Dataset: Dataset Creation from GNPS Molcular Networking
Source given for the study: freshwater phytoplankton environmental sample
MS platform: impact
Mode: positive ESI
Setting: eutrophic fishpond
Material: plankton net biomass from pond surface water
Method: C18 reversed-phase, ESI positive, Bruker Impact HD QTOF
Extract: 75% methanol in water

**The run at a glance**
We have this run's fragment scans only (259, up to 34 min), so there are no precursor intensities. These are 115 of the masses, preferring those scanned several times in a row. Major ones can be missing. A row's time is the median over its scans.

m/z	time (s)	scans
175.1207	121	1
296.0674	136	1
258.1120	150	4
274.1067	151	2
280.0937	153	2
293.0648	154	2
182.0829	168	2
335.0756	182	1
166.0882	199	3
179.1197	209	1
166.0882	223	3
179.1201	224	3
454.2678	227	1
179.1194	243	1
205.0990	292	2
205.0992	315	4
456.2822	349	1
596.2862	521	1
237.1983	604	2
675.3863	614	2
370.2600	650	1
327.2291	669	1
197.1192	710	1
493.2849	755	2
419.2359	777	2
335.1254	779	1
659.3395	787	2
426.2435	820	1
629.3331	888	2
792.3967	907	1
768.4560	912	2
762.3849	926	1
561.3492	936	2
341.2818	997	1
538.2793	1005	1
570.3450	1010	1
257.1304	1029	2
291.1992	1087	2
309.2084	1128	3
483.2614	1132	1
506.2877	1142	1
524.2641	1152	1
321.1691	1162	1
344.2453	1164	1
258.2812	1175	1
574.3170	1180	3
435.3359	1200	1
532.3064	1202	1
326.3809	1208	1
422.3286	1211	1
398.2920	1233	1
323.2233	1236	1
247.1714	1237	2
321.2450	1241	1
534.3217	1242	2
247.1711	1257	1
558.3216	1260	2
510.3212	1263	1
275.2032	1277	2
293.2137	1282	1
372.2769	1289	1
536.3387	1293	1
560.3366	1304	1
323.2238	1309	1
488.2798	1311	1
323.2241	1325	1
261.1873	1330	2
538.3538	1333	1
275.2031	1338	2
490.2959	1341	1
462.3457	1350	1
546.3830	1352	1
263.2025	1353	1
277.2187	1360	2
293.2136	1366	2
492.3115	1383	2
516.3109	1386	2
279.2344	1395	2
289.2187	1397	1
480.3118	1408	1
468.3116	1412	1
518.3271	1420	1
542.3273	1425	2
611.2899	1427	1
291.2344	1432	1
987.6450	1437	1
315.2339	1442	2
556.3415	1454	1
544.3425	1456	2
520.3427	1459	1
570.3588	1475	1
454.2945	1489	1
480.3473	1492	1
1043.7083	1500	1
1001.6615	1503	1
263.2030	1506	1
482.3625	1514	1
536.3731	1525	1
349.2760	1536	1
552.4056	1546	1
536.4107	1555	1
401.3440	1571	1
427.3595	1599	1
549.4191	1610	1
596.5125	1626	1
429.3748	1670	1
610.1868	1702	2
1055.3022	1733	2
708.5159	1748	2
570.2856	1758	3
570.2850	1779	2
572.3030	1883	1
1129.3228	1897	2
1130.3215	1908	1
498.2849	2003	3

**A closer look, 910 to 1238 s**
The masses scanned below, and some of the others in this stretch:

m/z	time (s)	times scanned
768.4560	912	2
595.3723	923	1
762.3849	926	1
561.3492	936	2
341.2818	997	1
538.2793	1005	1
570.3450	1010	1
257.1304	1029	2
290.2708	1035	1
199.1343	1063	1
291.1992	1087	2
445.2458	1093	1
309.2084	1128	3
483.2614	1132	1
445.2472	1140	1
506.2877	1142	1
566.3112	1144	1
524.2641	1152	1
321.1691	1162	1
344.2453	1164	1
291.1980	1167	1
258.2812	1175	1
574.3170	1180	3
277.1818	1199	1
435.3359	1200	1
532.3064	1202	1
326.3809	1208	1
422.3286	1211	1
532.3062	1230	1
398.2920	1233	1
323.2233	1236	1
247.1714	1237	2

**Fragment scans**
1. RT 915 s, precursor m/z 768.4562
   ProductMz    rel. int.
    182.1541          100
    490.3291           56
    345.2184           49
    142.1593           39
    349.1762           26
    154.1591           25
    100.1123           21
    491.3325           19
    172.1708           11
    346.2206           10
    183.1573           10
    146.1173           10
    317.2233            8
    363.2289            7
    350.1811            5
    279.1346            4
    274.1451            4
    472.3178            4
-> C41H62N5O9+; most likely C41H61N5O9 as [M+H]+. No structure assigned. (p = 0.86). Class: Peptidomimetics.
Chance of each structure for C41H61N5O9 [M+H]+: Microginin KR767, CCCCCCCC(NC)C(O)C(=O)NC(Cc1ccc(O)cc1)C(=O)N(C)C(CC(C)C)C(=O)N1CCCC1C(=O)NC(Cc1ccc(O)cc1)C(=O)O: 17%; Microginin 767, CCCCCCCC(NC)C(O)C(=O)NC(Cc1ccc(O)cc1)C(=O)N(C)C(C(=O)N1CCCC1C(=O)NC(Cc1ccc(O)cc1)C(=O)O)C(C)CC: 7%; other: 76%
Peaks: 100.1123 C6H14N+; 142.1593 C9H20N+; 146.1173 C7H16NO2+; 154.1591 C10H20N+; 172.1708 C10H22NO+; 182.1541 C11H20NO+; 317.2233 C19H29N2O2+; 345.2184 C20H29N2O3+; 349.1762 C18H25N2O5+; 363.2289 C20H31N2O4+; 490.3291 C27H44N3O5+

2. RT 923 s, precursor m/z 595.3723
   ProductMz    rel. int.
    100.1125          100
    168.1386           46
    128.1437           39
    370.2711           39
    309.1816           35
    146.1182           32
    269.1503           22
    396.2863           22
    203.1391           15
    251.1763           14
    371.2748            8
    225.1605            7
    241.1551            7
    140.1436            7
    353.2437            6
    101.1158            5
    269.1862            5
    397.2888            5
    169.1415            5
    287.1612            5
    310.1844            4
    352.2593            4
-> By mass alone: 146.1182 C7H16NO2+, 140.1436 C9H18N+, 128.1437 C8H18N+, 100.1125 C6H14N+.

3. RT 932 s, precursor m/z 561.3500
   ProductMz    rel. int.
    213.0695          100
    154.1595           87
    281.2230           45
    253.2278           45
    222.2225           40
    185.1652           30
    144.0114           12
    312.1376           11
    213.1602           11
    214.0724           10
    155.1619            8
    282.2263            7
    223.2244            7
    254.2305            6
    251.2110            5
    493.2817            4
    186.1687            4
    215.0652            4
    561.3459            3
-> [M+H]+ of C30H48N4O4S; a weak lead is Aeruginosamide, CCC(C)C(C(=O)NC(C(=O)N1CCCC1c1nc(C(=O)OC)cs1)C(C)C)N(CC=C(C)C)CC=C(C)C or something close to it. (p = 0.56). Class: Carboxylic acids and derivatives.
Peaks: 144.0114 C5H6NO2S+; 154.1595 C10H20N+; 185.1652 C10H21N2O+; 213.1602 C11H21N2O2+; 222.2225 C15H28N+; 253.2278 C15H29N2O+; 281.2230 C16H29N2O2+; 312.1376 C14H22N3O3S+; 561.3459 C30H49N4O4S+ precursor

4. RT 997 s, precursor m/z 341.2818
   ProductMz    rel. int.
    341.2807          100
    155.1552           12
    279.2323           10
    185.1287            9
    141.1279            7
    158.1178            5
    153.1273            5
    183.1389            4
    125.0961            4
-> Composition C19H37N2O3+; not identified further. (p = 0.91).
Peaks: 125.0961 C8H13O+; 141.1279 C9H17O+; 153.1273 C10H17O+ (loss of C9H20N2O2); 155.1552 C9H19N2+ (loss of C10H18O3); 158.1178 C8H16NO2+ (loss of C11H21NO); 183.1389 C11H19O2+ (loss of C8H18N2O); 185.1287 C9H17N2O2+ (loss of C10H20O); 279.2323 C18H31O2+ (loss of CH6N2O); 341.2807 C19H37N2O3+ precursor

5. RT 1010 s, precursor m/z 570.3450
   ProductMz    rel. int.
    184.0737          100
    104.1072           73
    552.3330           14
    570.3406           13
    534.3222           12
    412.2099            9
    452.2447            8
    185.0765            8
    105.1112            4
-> Tentatively the lipid LPC 18:1;O3 (C26H52NO10P, [M+H]+). (p = 0.94).
Peaks: 104.1072 C5H14NO+; 184.0737 C5H15NO4P+; 412.2099 C17H35NO8P+ (loss of C9H18O2); 534.3222 C26H49NO8P+ (loss of 2 H2O); 552.3330 C26H51NO9P+ (loss of H2O); 570.3406 C26H53NO10P+ precursor

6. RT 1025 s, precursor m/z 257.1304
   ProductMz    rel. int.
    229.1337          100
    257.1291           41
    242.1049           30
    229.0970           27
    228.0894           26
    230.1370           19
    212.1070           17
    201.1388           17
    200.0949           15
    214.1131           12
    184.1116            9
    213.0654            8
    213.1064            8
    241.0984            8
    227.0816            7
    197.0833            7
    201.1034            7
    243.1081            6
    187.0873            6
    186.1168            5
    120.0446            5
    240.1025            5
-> Composition C15H17N2O2+; not identified further. (p = 1.00).
Peaks: 120.0446 C7H6NO+ (loss of C8H11NO); 184.1116 C13H14N+ (loss of C2H3NO2); 187.0873 C11H11N2O+ (loss of C4H6O); 200.0949 C12H12N2O+•; 201.1034 C12H13N2O+ (loss of C3H4O); 201.1388 C13H17N2+ (loss of C2O2); 212.1070 C14H14NO+ (loss of CH3NO); 213.0654 C12H9N2O2+ (loss of C3H8); 227.0816 C13H11N2O2+ (loss of C2H6); 228.0894 C13H12N2O2+•; 229.0970 C13H13N2O2+ (loss of C2H4); 229.1337 C14H17N2O+ (loss of CO); 240.1025 C15H14NO2+ (loss of NH3); 241.0984 C14H13N2O2+ (loss of CH4); 242.1049 C14H14N2O2+•; 257.1291 C15H17N2O2+ precursor

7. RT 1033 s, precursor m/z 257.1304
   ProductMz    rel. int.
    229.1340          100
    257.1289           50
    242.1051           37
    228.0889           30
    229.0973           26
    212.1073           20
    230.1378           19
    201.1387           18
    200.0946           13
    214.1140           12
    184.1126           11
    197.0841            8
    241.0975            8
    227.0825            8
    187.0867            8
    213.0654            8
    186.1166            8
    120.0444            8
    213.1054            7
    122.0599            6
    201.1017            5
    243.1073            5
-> Composition C15H17N2O2+; not identified further. (p = 1.00).
Peaks: 120.0444 C7H6NO+ (loss of C8H11NO); 122.0599 C7H8NO+ (loss of C8H9NO); 184.1126 C13H14N+ (loss of C2H3NO2); 187.0867 C11H11N2O+ (loss of C4H6O); 200.0946 C12H12N2O+•; 201.1387 C13H17N2+ (loss of C2O2); 212.1073 C14H14NO+ (loss of CH3NO); 213.0654 C12H9N2O2+ (loss of C3H8); 227.0825 C13H11N2O2+ (loss of C2H6); 228.0889 C13H12N2O2+•; 229.0973 C13H13N2O2+ (loss of C2H4); 229.1340 C14H17N2O+ (loss of CO); 241.0975 C14H13N2O2+ (loss of CH4); 242.1051 C14H14N2O2+•; 257.1289 C15H17N2O2+ precursor

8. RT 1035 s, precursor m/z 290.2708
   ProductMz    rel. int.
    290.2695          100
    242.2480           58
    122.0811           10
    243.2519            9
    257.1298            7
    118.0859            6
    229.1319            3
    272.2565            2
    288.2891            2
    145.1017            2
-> C16H36NO3+; most likely C16H35NO3 as [M+H]+. No structure assigned. (p = 0.79). Class: Organonitrogen compounds.
Chance of each structure for C16H35NO3 [M+H]+: N,N-bis(2-hydroxyethyl)dodecan-1-amine oxide, CCCCCCCCCCCC[N+]([O-])(CCO)CCO: 46%; other: 54%
Peaks: 118.0859 C5H12NO2+ (loss of C11H24O); 122.0811 C4H12NO3+ (loss of C12H24); 242.2480 C15H32NO+ (loss of CH4O2); 290.2695 C16H36NO3+ precursor

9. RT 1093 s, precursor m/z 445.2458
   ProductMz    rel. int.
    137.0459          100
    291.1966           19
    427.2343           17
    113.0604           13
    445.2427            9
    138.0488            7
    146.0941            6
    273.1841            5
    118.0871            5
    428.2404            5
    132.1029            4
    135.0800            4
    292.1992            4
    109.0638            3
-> Losses from the precursor: H2O to 427.2343. By mass alone: 118.0871 C5H12NO2+, 113.0604 C6H9O2+. Tentative formulas, best first: C23H33N4O5+ 0.09.

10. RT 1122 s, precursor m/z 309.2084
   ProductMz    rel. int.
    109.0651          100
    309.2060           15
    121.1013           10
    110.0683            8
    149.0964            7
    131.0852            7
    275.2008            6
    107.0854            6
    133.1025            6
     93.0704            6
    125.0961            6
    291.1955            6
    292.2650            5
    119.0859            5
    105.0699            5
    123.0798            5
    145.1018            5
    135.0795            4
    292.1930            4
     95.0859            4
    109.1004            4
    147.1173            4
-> Composition C18H29O4+; not identified further. (p = 0.98).
Peaks: 93.0704 C7H9+; 95.0859 C7H11+; 105.0699 C8H9+; 107.0854 C8H11+; 109.0651 C7H9O+; 119.0859 C9H11+ (loss of C9H18O4); 121.1013 C9H13+ (loss of C9H16O4); 123.0798 C8H11O+ (loss of C10H18O3); 125.0961 C8H13O+ (loss of C10H16O3); 131.0852 C10H11+ (loss of C8H18O4); 133.1025 C10H13+ (loss of C8H16O4); 145.1018 C11H13+ (loss of C7H16O4); 149.0964 C10H13O+ (loss of C8H16O3); 291.1955 C18H27O3+ (loss of H2O); 309.2060 C18H29O4+ precursor

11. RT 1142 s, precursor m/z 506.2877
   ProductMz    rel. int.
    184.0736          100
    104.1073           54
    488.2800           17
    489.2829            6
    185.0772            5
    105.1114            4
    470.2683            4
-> Tentatively the lipid PC 16:1;O (C24H46NO9P, [M+H-H2O]+). (p = 0.78).
Peaks: 104.1073 C5H14NO+; 184.0736 C5H15NO4P+; 488.2800 C24H43NO7P+ (loss of H2O)

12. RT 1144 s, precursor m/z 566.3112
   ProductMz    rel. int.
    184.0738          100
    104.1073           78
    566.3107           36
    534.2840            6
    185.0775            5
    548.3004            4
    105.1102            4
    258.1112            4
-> Ion formula probably C26H49NO10P+. (p = 0.63).
Peaks: 104.1073 C5H14NO+; 184.0738 C5H15NO4P+; 534.2840 C25H45NO9P+ (loss of CH4O); 548.3004 C26H47NO9P+ (loss of H2O); 566.3107 C26H49NO10P+ precursor

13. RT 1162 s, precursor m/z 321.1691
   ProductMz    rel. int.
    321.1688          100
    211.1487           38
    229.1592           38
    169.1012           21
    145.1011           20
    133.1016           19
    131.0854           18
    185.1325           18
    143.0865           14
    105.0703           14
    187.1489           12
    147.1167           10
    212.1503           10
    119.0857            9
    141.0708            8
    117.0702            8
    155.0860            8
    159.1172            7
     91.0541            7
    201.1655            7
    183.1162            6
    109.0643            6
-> C16H26NaO5+; most likely C16H26O5 as [M+Na]+. No structure assigned. (p = 0.73).
Peaks: 91.0541 C7H7+; 105.0703 C8H9+; 109.0643 C7H9O+; 117.0702 C9H9+; 119.0857 C9H11+; 131.0854 C10H11+; 133.1016 C10H13+ (loss of C6H13NaO5); 141.0708 C11H9+; 143.0865 C11H11+; 145.1011 C11H13+; 147.1167 C11H15+ (loss of C5H11NaO5); 155.0860 C12H11+; 159.1172 C12H15+; 169.1012 C13H13+; 185.1325 C14H17+; 187.1489 C14H19+; 229.1592 C16H21O+; 321.1688 C16H26NaO5+ precursor

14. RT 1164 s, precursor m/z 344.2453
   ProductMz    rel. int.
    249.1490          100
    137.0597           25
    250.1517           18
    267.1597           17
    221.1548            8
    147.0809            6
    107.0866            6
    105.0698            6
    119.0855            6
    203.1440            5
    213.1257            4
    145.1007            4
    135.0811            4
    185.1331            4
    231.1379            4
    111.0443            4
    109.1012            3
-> C18H34NO5+; most likely C18H30O5 as [M+NH4]+. No structure assigned. (p = 0.81).
Peaks: 105.0698 C8H9+; 107.0866 C8H11+; 119.0855 C9H11+; 137.0597 C8H9O2+; 147.0809 C10H11O+; 249.1490 C15H21O3+; 267.1597 C15H23O4+

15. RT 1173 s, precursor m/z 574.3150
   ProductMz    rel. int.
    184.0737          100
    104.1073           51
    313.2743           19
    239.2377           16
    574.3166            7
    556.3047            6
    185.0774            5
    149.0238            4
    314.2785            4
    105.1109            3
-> C28H49NO9P+; most likely C28H48NO9P as [M+H]+. No structure assigned. (p = 0.86).
Peaks: 104.1073 C5H14NO+; 184.0737 C5H15NO4P+; 239.2377 C16H31O+; 313.2743 C19H37O3+; 556.3047 C28H47NO8P+ (loss of H2O); 574.3166 C28H49NO9P+ precursor

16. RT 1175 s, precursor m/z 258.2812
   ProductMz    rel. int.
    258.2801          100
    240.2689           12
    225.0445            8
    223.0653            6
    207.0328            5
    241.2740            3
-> Ion formula probably C16H36NO+.

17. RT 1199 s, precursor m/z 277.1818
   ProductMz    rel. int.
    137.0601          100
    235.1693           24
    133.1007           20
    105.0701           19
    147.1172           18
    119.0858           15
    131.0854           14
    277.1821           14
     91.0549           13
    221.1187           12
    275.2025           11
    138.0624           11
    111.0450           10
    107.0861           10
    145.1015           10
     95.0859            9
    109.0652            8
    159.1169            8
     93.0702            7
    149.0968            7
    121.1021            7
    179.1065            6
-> C17H25O3+; most likely C17H24O3 as [M+H]+. No structure assigned. (p = 0.82).
Chance of each structure for C17H24O3 [M+H]+: C=C1CCC=C(C)C(=O)C(OC(C)=O)C2C1CC2(C)C: 6%; shogaol, CCCCCC=CC(=O)CCc1ccc(O)c(OC)c1: 6%; (3-formyl-7,11-dimethyldodeca-1,3,6,10-tetraenyl) acetate, CC(=O)OC=CC(C=O)=CCC=C(C)CCC=C(C)C: 4%; other: 84%
Peaks: 91.0549 C7H7+ (loss of C10H18O3); 93.0702 C7H9+ (loss of C10H16O3); 95.0859 C7H11+ (loss of C10H14O3); 105.0701 C8H9+ (loss of C9H16O3); 107.0861 C8H11+ (loss of C9H14O3); 109.0652 C7H9O+ (loss of C10H16O2); 111.0450 C6H7O2+ (loss of C11H18O); 119.0858 C9H11+ (loss of C8H14O3); 121.1021 C9H13+ (loss of C8H12O3); 131.0854 C10H11+ (loss of C7H14O3); 133.1007 C10H13+ (loss of C7H12O3); 137.0601 C8H9O2+ (loss of C9H16O); 145.1015 C11H13+ (loss of C6H12O3); 147.1172 C11H15+ (loss of C6H10O3); 149.0968 C10H13O+ (loss of C7H12O2); 159.1169 C12H15+ (loss of C5H10O3); 179.1065 C11H15O2+ (loss of C6H10O); 221.1187 C13H17O3+ (loss of C4H8); 235.1693 C15H23O2+ (loss of C2H2O); 277.1821 C17H25O3+ precursor

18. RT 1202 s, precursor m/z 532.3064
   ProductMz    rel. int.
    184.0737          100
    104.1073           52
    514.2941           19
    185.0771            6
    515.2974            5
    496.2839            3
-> Likely the lipid PC 18:3 (C26H46NO8P, [M+H]+). (p = 0.73).
Peaks: 104.1073 C5H14NO+; 184.0737 C5H15NO4P+; 514.2941 C26H45NO7P+ (loss of H2O)

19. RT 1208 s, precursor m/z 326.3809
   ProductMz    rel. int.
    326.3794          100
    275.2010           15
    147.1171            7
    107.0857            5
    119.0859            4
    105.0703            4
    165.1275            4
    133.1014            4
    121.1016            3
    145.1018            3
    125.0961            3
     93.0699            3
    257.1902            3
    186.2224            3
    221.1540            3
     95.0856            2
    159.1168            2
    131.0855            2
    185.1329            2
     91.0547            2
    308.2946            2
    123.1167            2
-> By mass alone: 123.1167 C9H15+, 121.1016 C9H13+, 119.0859 C9H11+, 107.0857 C8H11+, 105.0703 C8H9+, 95.0856 C7H11+, 93.0699 C7H9+, 91.0547 C7H7+.

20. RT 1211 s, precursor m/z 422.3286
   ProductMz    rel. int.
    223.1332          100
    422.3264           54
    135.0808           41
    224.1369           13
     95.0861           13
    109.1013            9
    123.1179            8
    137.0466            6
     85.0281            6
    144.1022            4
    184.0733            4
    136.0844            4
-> Ion formula probably C25H44NO4+. This spectrum alone may not be enough to confirm it. (p = 0.53).
Peaks: 85.0281 C4H5O2+; 95.0861 C7H11+; 109.1013 C8H13+; 123.1179 C9H15+; 135.0808 C9H11O+; 144.1022 C7H14NO2+; 223.1332 C13H19O3+ (loss of C12H25NO); 422.3264 C25H44NO4+ precursor

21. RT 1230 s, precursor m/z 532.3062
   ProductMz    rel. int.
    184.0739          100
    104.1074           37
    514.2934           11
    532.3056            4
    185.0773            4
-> Likely the lipid PC 18:3 (C26H46NO8P, [M+H]+). (p = 0.73).
Peaks: 104.1074 C5H14NO+; 184.0739 C5H15NO4P+; 514.2934 C26H45NO7P+ (loss of H2O); 532.3056 C26H47NO8P+ precursor

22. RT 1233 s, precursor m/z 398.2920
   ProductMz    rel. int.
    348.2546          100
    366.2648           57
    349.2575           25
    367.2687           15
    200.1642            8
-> Ion formula probably C22H40NO5+. (p = 0.73).
Peaks: 200.1642 C11H22NO2+ (loss of C11H18O3); 348.2546 C21H34NO3+; 366.2648 C21H36NO4+ (loss of CH4O)

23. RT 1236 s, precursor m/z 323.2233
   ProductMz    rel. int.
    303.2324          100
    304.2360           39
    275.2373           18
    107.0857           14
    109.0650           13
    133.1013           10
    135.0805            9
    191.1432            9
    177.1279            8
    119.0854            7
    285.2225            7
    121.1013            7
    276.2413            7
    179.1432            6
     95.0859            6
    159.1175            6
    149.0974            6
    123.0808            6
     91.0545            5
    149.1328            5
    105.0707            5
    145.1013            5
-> Ion formula probably C19H31O4+. Some main peaks are unassigned, so the spectrum may be mixed.

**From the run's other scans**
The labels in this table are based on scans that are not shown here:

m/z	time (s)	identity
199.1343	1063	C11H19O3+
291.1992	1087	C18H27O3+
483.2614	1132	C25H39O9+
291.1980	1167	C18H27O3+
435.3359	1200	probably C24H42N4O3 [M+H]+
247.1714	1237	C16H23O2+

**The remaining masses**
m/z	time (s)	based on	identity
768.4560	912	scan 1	probably C41H61N5O9 [M+H]+
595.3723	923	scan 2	unlabelled
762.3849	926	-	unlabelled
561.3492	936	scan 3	tentatively Aeruginosamide or an isomer, C30H48N4O4S [M+H]+
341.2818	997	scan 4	C19H37N2O3+
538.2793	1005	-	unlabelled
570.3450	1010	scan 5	tentatively LPC 18:1;O3, C26H52NO10P [M+H]+
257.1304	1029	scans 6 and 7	C15H17N2O2+
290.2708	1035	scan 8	probably C16H35NO3 [M+H]+
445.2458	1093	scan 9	unlabelled
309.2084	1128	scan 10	C18H29O4+
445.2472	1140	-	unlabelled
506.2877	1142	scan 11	tentatively PC 16:1;O, C24H46NO9P [M+H-H2O]+
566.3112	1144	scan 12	tentatively C26H49NO10P+
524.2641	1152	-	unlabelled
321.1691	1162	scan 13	probably C16H26O5 [M+Na]+
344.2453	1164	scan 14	probably C18H30O5 [M+NH4]+
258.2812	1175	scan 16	tentatively C16H36NO+
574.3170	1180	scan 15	probably C28H48NO9P [M+H]+
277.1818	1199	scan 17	probably C17H24O3 [M+H]+
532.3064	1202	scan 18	likely PC 18:3, C26H46NO8P [M+H]+
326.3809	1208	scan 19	unlabelled
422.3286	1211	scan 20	tentatively C25H44NO4+
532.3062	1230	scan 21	likely PC 18:3, C26H46NO8P [M+H]+
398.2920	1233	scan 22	tentatively C22H40NO5+
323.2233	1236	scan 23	tentatively C19H31O4+ (the spectrum may be mixed)